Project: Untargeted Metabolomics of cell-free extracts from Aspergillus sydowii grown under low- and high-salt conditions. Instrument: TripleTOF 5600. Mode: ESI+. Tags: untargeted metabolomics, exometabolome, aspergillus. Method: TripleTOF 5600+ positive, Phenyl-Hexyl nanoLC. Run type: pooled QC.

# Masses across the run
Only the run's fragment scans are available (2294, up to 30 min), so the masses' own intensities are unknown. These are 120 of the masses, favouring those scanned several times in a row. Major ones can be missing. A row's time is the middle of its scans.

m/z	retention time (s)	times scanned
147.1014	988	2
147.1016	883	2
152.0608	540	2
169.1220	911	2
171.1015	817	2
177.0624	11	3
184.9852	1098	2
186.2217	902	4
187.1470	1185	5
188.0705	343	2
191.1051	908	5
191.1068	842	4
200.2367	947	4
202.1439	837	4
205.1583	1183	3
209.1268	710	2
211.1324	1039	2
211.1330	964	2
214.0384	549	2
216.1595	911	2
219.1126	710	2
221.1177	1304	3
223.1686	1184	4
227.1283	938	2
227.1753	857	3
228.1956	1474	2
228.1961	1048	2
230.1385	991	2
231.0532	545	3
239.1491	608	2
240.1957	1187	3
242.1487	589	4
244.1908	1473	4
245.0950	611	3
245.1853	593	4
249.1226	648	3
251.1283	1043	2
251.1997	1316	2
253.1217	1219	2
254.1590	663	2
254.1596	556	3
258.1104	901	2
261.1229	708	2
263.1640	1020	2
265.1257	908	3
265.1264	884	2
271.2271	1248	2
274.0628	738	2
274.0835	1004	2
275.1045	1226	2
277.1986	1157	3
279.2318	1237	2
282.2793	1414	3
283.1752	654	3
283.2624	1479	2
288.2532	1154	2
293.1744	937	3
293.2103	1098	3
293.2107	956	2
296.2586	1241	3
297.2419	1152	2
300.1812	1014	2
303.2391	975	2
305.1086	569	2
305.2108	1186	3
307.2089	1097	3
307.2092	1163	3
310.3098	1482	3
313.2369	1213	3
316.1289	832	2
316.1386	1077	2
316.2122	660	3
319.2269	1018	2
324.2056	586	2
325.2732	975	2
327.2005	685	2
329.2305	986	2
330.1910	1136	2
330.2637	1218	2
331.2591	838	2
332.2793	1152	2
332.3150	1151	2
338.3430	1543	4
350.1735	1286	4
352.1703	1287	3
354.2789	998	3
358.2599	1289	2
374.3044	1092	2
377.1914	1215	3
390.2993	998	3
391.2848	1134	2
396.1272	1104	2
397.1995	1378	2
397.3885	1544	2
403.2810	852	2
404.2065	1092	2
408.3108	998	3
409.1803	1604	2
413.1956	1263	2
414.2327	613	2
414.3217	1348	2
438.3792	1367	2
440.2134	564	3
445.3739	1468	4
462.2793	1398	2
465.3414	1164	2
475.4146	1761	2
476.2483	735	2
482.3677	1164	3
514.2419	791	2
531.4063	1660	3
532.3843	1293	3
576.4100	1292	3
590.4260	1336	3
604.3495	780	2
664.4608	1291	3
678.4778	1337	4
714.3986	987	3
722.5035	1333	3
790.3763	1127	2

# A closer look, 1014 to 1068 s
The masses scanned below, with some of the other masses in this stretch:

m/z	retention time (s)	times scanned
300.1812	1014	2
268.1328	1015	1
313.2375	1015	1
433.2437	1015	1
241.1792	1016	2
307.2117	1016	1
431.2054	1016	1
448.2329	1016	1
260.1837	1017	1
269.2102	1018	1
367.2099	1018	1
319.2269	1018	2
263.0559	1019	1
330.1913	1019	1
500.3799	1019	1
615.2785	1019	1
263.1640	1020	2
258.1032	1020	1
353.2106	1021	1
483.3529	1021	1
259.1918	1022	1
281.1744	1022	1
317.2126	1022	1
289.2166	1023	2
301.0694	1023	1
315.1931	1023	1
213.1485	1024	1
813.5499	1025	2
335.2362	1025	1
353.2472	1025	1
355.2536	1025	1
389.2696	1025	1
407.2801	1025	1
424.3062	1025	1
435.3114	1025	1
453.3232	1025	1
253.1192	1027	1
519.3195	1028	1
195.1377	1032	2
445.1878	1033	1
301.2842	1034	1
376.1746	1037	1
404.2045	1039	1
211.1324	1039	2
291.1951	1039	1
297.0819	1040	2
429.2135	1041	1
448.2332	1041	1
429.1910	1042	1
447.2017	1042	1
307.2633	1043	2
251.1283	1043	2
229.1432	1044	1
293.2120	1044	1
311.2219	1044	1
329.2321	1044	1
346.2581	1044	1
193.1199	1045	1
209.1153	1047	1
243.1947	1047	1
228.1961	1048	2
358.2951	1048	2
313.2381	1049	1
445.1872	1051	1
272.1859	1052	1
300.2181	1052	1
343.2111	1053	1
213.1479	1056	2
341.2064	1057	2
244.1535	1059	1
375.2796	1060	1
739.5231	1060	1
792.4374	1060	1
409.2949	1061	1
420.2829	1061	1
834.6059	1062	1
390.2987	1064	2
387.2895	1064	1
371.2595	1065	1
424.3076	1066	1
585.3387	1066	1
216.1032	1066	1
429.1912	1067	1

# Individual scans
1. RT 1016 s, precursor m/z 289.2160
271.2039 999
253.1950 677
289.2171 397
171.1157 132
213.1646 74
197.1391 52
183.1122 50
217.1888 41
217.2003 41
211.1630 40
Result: Neutral losses: 2 H2O to 253.1950. Best ion formula, uncertain: C19H29O2+. Another ion of the same compound would help confirm this.

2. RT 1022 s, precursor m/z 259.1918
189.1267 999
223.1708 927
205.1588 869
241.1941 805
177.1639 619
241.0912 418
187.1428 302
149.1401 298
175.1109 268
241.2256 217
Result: Neutral losses: 2 H2O to 223.1708. Ranked ion formulas (unconfirmed): C14H27O4+, score 0.23. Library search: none.

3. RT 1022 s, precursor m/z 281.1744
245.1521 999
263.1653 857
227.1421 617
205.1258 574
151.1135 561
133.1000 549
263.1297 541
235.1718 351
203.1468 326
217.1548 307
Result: Neutral losses: H2O to 263.1653, 3 H2O to 227.1421. Ranked ion formulas (unconfirmed): C16H25O4+, score 0.53. Top candidate: [M+H]+ of C16H24O4. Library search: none.

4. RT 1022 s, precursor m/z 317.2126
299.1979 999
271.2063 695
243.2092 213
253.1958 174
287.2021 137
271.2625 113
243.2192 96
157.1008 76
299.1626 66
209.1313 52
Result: Neutral losses: CH2O to 287.2021, CH2O2 to 271.2063, CH2O2 + H2O to 253.1958. Low-mass fragments fit 157.1008 C12H13+. No confident formula. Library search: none.

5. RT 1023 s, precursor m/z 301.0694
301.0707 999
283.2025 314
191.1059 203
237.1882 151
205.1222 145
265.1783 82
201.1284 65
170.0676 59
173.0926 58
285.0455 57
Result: No confident formula. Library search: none.

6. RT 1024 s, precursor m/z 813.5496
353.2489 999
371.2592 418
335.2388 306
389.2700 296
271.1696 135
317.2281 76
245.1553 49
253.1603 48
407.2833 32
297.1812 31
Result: Fragment formulas: 389.2700 C24H37O4+, 371.2592 C24H35O3+, 353.2489 C24H33O2+, 335.2388 C24H31O+. Ion formula C48H77O10+; adduct and structure open. Class: Steroids and steroid derivatives.

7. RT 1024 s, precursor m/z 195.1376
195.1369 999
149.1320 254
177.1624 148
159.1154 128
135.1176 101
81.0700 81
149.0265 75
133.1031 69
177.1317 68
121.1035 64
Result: Neutral losses: CH2O2 to 149.1320, C2H4O2 to 135.1176. Ion formula C12H19O2+; adduct and structure open. A better scan would help confirm this.

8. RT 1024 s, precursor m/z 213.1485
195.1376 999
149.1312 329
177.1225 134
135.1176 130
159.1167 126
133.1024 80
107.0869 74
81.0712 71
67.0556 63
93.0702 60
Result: Neutral losses: H2O to 195.1376, 3 H2O to 159.1167. C12H21O3+; most likely C12H20O3 as [M+H]+. No structure assigned. A better scan would help confirm this.

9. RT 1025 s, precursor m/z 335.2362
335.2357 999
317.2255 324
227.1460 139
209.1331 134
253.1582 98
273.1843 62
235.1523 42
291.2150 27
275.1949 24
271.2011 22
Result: Neutral losses: H2O to 317.2255. Ion formula C24H31O+; adduct and structure open. A better scan would help confirm this.

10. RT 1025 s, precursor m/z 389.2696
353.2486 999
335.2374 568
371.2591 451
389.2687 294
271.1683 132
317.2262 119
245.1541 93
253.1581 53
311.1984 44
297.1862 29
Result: Peaks explained: 371.2591 C24H35O3+, 353.2486 C24H33O2+, 335.2374 C24H31O+, 271.1683 C18H23O2+. Ion formula C24H37O4+; adduct and structure open. Class: Steroids and steroid derivatives.

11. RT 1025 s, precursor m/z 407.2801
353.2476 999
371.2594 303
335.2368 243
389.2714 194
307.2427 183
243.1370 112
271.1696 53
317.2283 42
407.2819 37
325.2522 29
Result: Losses: H4O2 (two waters) to 371.2594. Tentative: 3-alpha-7-beta-12-keto (C24H38O5, [M+H]+), OC1CC2CC(O)CCC2(C)C2CC(=O)C3(C)C(C(C)CCC(=O)O)CCC3C12, or a close isomer. Ambiguous: 7-Ketodeoxycholic acid (CC(CCC(=O)O)C1CCC2C3C(=O)CC4CC(O)CCC4(C)C3CC(O)C12C) fits too.

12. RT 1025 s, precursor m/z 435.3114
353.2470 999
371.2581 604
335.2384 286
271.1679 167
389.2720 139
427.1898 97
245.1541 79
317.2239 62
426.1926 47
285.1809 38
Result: Fragments: 371.2581 C24H35O3+, 353.2470 C24H33O2+, 335.2384 C24H31O+. C26H43O5+; most likely C26H42O5 as [M+H]+. No structure assigned. Class: Steroids and steroid derivatives.
Candidates for C26H42O5 [M+H]+, with the chance of each:
  CCOC(=O)CCC(C)C1CCC2C3C(O)CC4CC(O)CCC4(C)C3CC(=O)C12C (in silico) (19%)
  something else (81%)

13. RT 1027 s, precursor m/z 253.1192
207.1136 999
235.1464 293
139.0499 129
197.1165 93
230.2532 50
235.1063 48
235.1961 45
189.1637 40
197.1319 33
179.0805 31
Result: Neutral losses: CH2O2 to 207.1136. Ranked ion formulas (unconfirmed): C12H17N2O4+, score 0.84; C10H22O5P+, score 0.13. Top candidate: [M+H]+ of C12H16N2O4. Under C12H17N2O4+: assigned product ions: 235.1063 C12H15N2O3+, 207.1136 C11H15N2O2+, 197.1165 C11H17O3+, 139.0499 C6H7N2O2+. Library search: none.

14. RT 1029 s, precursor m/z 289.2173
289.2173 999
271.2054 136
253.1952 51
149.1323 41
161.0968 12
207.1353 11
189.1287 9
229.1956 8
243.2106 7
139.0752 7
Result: Assigned ions: 271.2054 C19H27O+, 253.1952 C19H25+, 149.1323 C11H17+. C19H29O2+; most likely C19H28O2 as [M+H]+. No structure assigned.
Candidates for C19H28O2 [M+H]+, with the chance of each:
  CC12CCCC1C1CCC3=CC(=O)C(O)CC3(C)C1CC2 (11%)
  CC12CCCC1C1CCC3CCC(=O)C(=O)C3(C)C1CC2 (4%)
  CC12CCC3C(CCC4CCCCC43C)C1CC(=O)C2=O (4%)
  something else (81%)

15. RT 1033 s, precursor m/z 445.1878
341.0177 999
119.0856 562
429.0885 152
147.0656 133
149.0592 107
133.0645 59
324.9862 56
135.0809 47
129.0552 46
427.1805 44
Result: Likely siloxane background ion.

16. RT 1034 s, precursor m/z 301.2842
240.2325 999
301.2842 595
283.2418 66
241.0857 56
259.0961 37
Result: C17H37N2O2+; most likely C17H36N2O2 as [M+H]+. No structure assigned.

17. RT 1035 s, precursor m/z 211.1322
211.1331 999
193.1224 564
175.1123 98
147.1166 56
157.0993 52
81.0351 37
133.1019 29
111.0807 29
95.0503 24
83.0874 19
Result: Assigned product ions: 193.1224 C12H17O2+, 175.1123 C12H15O+, 147.1166 C11H15+. C12H19O3+; most likely C12H18O3 as [M+H]+. No structure assigned.

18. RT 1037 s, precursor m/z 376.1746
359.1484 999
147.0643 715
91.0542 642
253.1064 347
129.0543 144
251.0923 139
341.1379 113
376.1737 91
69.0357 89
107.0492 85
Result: Fragments: 359.1484 C20H23O6+, 147.0643 C6H11O4+. C20H26NO6+; most likely C20H22O6 as [M+NH4]+. No structure assigned.
Candidates for C20H22O6 [M+NH4]+, with the chance of each:
  OCC(O)C1OC(c2ccccc2)OC2COC(c3ccccc3)OC21 (16%)
  OCC1OC(c2ccccc2)OC2COC(c3ccccc3)OC2C1O (6%)
  OCC1OC(c2ccccc2)OCC2OC(c3ccccc3)OC2C1O (5%)
  OC1COC(c2ccccc2)OCC2OC(c3ccccc3)OC2C1O (5%)
  OCC1OC(c2ccccc2)OC2C(CO)OC(c3ccccc3)OC12 (4%)
  something else (64%)

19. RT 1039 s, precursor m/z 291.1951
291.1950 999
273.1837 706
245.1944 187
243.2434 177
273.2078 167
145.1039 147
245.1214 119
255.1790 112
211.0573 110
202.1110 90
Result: Neutral losses: H2O to 273.1837. Ion formula C18H27O3+; adduct and structure open.

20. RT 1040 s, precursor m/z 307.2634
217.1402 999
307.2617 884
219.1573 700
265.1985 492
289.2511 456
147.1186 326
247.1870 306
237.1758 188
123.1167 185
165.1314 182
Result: Assigned ions: 289.2511 C20H33O+, 123.1167 C9H15+. Ion formula C20H35O2+; adduct and structure open. Some main peaks are unassigned, so the spectrum may be mixed.

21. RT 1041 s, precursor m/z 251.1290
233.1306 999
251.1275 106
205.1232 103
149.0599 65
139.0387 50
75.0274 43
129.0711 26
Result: Neutral losses: CH2O2 to 205.1232. Fragment formulas: 205.1232 C13H17O2+, 149.0599 C9H9O2+, 139.0387 C7H7O3+. C14H19O4+; most likely C14H18O4 as [M+H]+. No structure assigned. Some main peaks are unassigned, so the spectrum may be mixed.

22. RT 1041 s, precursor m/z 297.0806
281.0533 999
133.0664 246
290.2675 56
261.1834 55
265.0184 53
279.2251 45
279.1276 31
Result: Likely siloxane background ion.

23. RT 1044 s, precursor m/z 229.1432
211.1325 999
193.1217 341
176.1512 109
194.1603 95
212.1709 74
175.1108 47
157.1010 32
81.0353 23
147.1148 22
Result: Assigned product ions: 211.1325 C12H19O3+, 193.1217 C12H17O2+, 175.1108 C12H15O+. C12H21O4+; most likely C12H20O4 as [M+H]+. No structure assigned.

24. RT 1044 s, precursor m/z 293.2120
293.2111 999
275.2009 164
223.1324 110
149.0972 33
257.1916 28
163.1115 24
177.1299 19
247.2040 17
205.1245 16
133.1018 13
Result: Assigned ions: 275.2009 C18H27O2+, 223.1324 C13H19O3+. Ion formula C18H29O3+; adduct and structure open.

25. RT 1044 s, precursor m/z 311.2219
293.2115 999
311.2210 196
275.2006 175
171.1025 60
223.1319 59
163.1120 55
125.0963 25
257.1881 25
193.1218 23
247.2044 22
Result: Fragments: 293.2115 C18H29O3+, 275.2006 C18H27O2+, 223.1319 C13H19O3+, 171.1025 C9H15O3+. Ion formula C18H31O4+; adduct and structure open.

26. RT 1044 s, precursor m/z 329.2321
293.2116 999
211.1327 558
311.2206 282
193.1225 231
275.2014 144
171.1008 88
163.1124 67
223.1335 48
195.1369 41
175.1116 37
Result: Fragment formulas: 311.2206 C18H31O4+, 293.2116 C18H29O3+, 211.1327 C12H19O3+. C18H33O5+; most likely C18H32O5 as [M+H]+. No structure assigned.

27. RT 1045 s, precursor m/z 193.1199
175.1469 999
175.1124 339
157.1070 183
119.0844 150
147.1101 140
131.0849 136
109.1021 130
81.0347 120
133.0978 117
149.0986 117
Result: Fragment formulas: 109.1021 C8H13+, 81.0347 C5H5O+. Best ion formula, uncertain: C10H18NaO2+.

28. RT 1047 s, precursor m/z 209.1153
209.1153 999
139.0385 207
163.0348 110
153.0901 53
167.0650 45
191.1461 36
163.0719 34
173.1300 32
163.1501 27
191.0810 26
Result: No confident formula. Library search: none.

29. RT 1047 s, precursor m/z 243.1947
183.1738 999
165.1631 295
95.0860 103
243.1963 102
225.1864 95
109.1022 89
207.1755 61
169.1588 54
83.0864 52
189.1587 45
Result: Peaks explained: 225.1864 C14H25O2+, 183.1738 C12H23O+, 165.1631 C12H21+, 95.0860 C7H11+. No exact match. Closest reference: FA 12:1;O ([M+H]+ 215.1642), shifted by +28.0313 (+C2H4). Likely C14H26O3, observed as [M+H]+. The link is tentative.

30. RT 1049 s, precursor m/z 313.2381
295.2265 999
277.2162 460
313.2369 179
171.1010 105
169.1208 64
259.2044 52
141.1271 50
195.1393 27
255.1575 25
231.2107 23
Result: Assigned product ions: 295.2265 C18H31O3+, 277.2162 C18H29O2+. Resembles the [M+H]+ spectrum of FA 18:3;O (m/z 295.2268); the precursor differs by +H2O. Ion formula C18H33O4+. Probably water added: a hydrated form, or a less dehydrated ion of the same compound; the site is not known. Treat the relationship as a lead only.

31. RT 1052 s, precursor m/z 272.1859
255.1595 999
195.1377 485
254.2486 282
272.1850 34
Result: Assigned product ions: 255.1595 C14H23O4+, 195.1377 C12H19O2+. C14H26NO4+; most likely C14H22O4 as [M+NH4]+. No structure assigned.

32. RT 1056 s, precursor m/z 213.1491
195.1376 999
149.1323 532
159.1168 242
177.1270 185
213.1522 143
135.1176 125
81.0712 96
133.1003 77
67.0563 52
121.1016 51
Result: Fragments: 195.1376 C12H19O2+, 177.1270 C12H17O+, 159.1168 C12H15+, 149.1323 C11H17+, 135.1176 C10H15+, 133.1003 C10H13+. C12H21O3+; most likely C12H20O3 as [M+H]+. No structure assigned.
Candidates, with the chance of each:
  Dodecanedioic acid, O=C(O)CCCCCCCCCCC(=O)O as [M+H-H2O]+ (17%)
  oxacyclotridecane-2,9-dione, O=C1CCCCCCC(=O)OCCCC1 as [M+H]+ (5%)
  something else (78%)

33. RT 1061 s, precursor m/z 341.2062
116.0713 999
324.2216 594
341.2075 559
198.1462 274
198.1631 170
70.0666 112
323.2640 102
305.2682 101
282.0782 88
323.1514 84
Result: Best ion formula, uncertain: C17H29N2O5+. A better scan would help confirm this.

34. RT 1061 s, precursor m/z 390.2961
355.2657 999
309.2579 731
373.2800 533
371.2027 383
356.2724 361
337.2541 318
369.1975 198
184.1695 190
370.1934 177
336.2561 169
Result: No confident formula. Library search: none.

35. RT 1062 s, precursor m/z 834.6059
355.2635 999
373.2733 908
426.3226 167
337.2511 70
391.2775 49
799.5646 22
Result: Ion formula C48H84NO10+; adduct and structure open.

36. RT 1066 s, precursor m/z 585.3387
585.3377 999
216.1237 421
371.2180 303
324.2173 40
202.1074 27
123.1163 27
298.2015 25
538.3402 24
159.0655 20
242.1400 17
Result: Ranked ion formulas (unconfirmed): C29H49N2O10+, score 0.09. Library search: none.

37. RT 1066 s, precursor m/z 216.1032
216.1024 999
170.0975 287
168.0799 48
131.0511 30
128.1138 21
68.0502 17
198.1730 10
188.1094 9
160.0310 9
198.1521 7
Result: Neutral losses: CH2O2 to 170.0975. Fragment formulas: 170.0975 C12H12N+, 168.0799 C12H10N+. [M+H]+ of C13H13NO2; best candidate, uncertain: 3-phenyl-2-pyrrolylpropanoic acid, O=C(O)C(Cc1ccccc1)n1cccc1.
Candidates for C13H13NO2 [M+H]+, with the chance of each:
  3-phenyl-2-pyrrolylpropanoic acid, O=C(O)C(Cc1ccccc1)n1cccc1 (66%)
  [2-phenyl-2-(1H-pyrrol-3-yl)ethyl] formate, O=COCC(c1ccccc1)c1cc[nH]c1 (3%)
  something else (31%)

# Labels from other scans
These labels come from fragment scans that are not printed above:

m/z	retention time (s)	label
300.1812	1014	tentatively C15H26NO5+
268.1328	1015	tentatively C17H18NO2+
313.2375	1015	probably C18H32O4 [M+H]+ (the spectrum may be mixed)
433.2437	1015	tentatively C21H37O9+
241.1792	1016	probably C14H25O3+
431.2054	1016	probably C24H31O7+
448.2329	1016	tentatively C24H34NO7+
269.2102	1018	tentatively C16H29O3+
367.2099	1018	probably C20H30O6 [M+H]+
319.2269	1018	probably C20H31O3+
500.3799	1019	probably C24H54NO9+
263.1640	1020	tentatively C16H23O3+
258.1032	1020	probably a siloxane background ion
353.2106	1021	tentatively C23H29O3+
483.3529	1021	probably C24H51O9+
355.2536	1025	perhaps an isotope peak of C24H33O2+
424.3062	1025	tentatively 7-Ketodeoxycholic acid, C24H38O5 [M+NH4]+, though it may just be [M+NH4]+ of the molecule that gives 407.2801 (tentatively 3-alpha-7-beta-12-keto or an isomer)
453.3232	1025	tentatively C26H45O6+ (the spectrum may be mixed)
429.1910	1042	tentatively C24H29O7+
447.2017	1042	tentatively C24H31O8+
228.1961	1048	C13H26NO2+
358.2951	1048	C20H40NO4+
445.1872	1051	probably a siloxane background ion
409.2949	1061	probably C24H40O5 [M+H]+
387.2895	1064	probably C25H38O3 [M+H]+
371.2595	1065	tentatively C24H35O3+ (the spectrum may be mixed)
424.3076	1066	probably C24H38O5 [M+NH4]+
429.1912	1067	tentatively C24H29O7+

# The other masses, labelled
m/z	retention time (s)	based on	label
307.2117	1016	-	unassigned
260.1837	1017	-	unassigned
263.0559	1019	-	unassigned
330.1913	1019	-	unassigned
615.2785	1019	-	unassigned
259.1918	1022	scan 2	unassigned
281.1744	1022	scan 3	unassigned
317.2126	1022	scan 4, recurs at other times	unassigned (perhaps background, or a peak's tail)
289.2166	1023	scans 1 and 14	probably C19H28O2 [M+H]+
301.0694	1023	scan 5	unassigned
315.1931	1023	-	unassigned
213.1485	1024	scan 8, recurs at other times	probably C12H20O3 [M+H]+ (perhaps background, or a peak's tail)
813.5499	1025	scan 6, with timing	probably [2M+H]+ of the molecule that gives 407.2801 (tentatively 3-alpha-7-beta-12-keto or an isomer)
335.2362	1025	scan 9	probably C24H31O+
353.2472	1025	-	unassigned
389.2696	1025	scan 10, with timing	probably [M+H-H2O]+ of the molecule that gives 407.2801 (tentatively 3-alpha-7-beta-12-keto or an isomer)
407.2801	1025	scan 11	tentatively 3-alpha-7-beta-12-keto or an isomer, C24H38O5 [M+H]+
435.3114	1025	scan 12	probably C26H42O5 [M+H]+
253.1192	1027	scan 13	unassigned
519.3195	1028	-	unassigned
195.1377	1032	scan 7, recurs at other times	probably C12H19O2+ (perhaps background, or a peak's tail)
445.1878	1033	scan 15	probably a siloxane background ion
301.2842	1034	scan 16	probably C17H36N2O2 [M+H]+
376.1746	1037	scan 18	probably C20H22O6 [M+NH4]+
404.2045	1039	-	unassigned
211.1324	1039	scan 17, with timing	probably [M+H-H2O]+ of the molecule that gives 229.1432 (C12H20O4)
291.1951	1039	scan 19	probably C18H27O3+
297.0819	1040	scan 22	probably a siloxane background ion
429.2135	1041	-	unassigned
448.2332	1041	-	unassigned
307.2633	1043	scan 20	probably C20H35O2+ (the spectrum may be mixed)
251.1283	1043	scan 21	probably C14H18O4 [M+H]+ (the spectrum may be mixed)
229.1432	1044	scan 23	probably C12H20O4 [M+H]+
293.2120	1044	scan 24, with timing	probably [M+H-2H2O]+ of the molecule that gives 329.2321 (C18H32O5)
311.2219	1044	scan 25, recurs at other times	C18H31O4+ (perhaps background, or a peak's tail)
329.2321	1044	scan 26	probably C18H32O5 [M+H]+
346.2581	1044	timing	probably [M+NH4]+ of the molecule that gives 329.2321 (C18H32O5)
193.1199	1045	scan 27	tentatively C10H18NaO2+
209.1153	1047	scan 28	unassigned
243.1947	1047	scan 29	probably C14H26O3 [M+H]+
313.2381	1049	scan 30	C18H33O4+
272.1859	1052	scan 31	probably C14H22O4 [M+NH4]+
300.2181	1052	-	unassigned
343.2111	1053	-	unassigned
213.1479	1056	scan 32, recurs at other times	probably C12H20O3 [M+H]+ (perhaps background, or a peak's tail)
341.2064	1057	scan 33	tentatively C17H29N2O5+
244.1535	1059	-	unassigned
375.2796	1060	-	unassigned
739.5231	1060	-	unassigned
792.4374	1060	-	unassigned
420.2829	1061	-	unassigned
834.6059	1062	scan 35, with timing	probably [2M+NH4]+ of the molecule that gives 409.2949 (C24H40O5)
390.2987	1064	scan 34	unassigned
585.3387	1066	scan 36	unassigned
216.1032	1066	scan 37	tentatively 3-phenyl-2-pyrrolylpropanoic acid, C13H13NO2 [M+H]+

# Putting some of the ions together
- At 1025 s, 3 masses probably come from one molecule, tentatively 3-alpha-7-beta-12-keto or an isomer (C24H38O5): 407.2801 [M+H]+, 389.2696 [M+H-H2O]+ and 813.5499 [2M+H]+.
- At 1044 s, 2 masses probably come from one molecule, C12H20O4: 229.1432 [M+H]+ and 211.1324 [M+H-H2O]+.
- At 1044 s, 3 masses probably come from one molecule, C18H32O5: 329.2321 [M+H]+, 346.2581 [M+NH4]+ and 293.2120 [M+H-2H2O]+.
- At 1061 s, 2 masses probably come from one molecule, C24H40O5: 409.2949 [M+H]+ and 834.6059 [2M+NH4]+.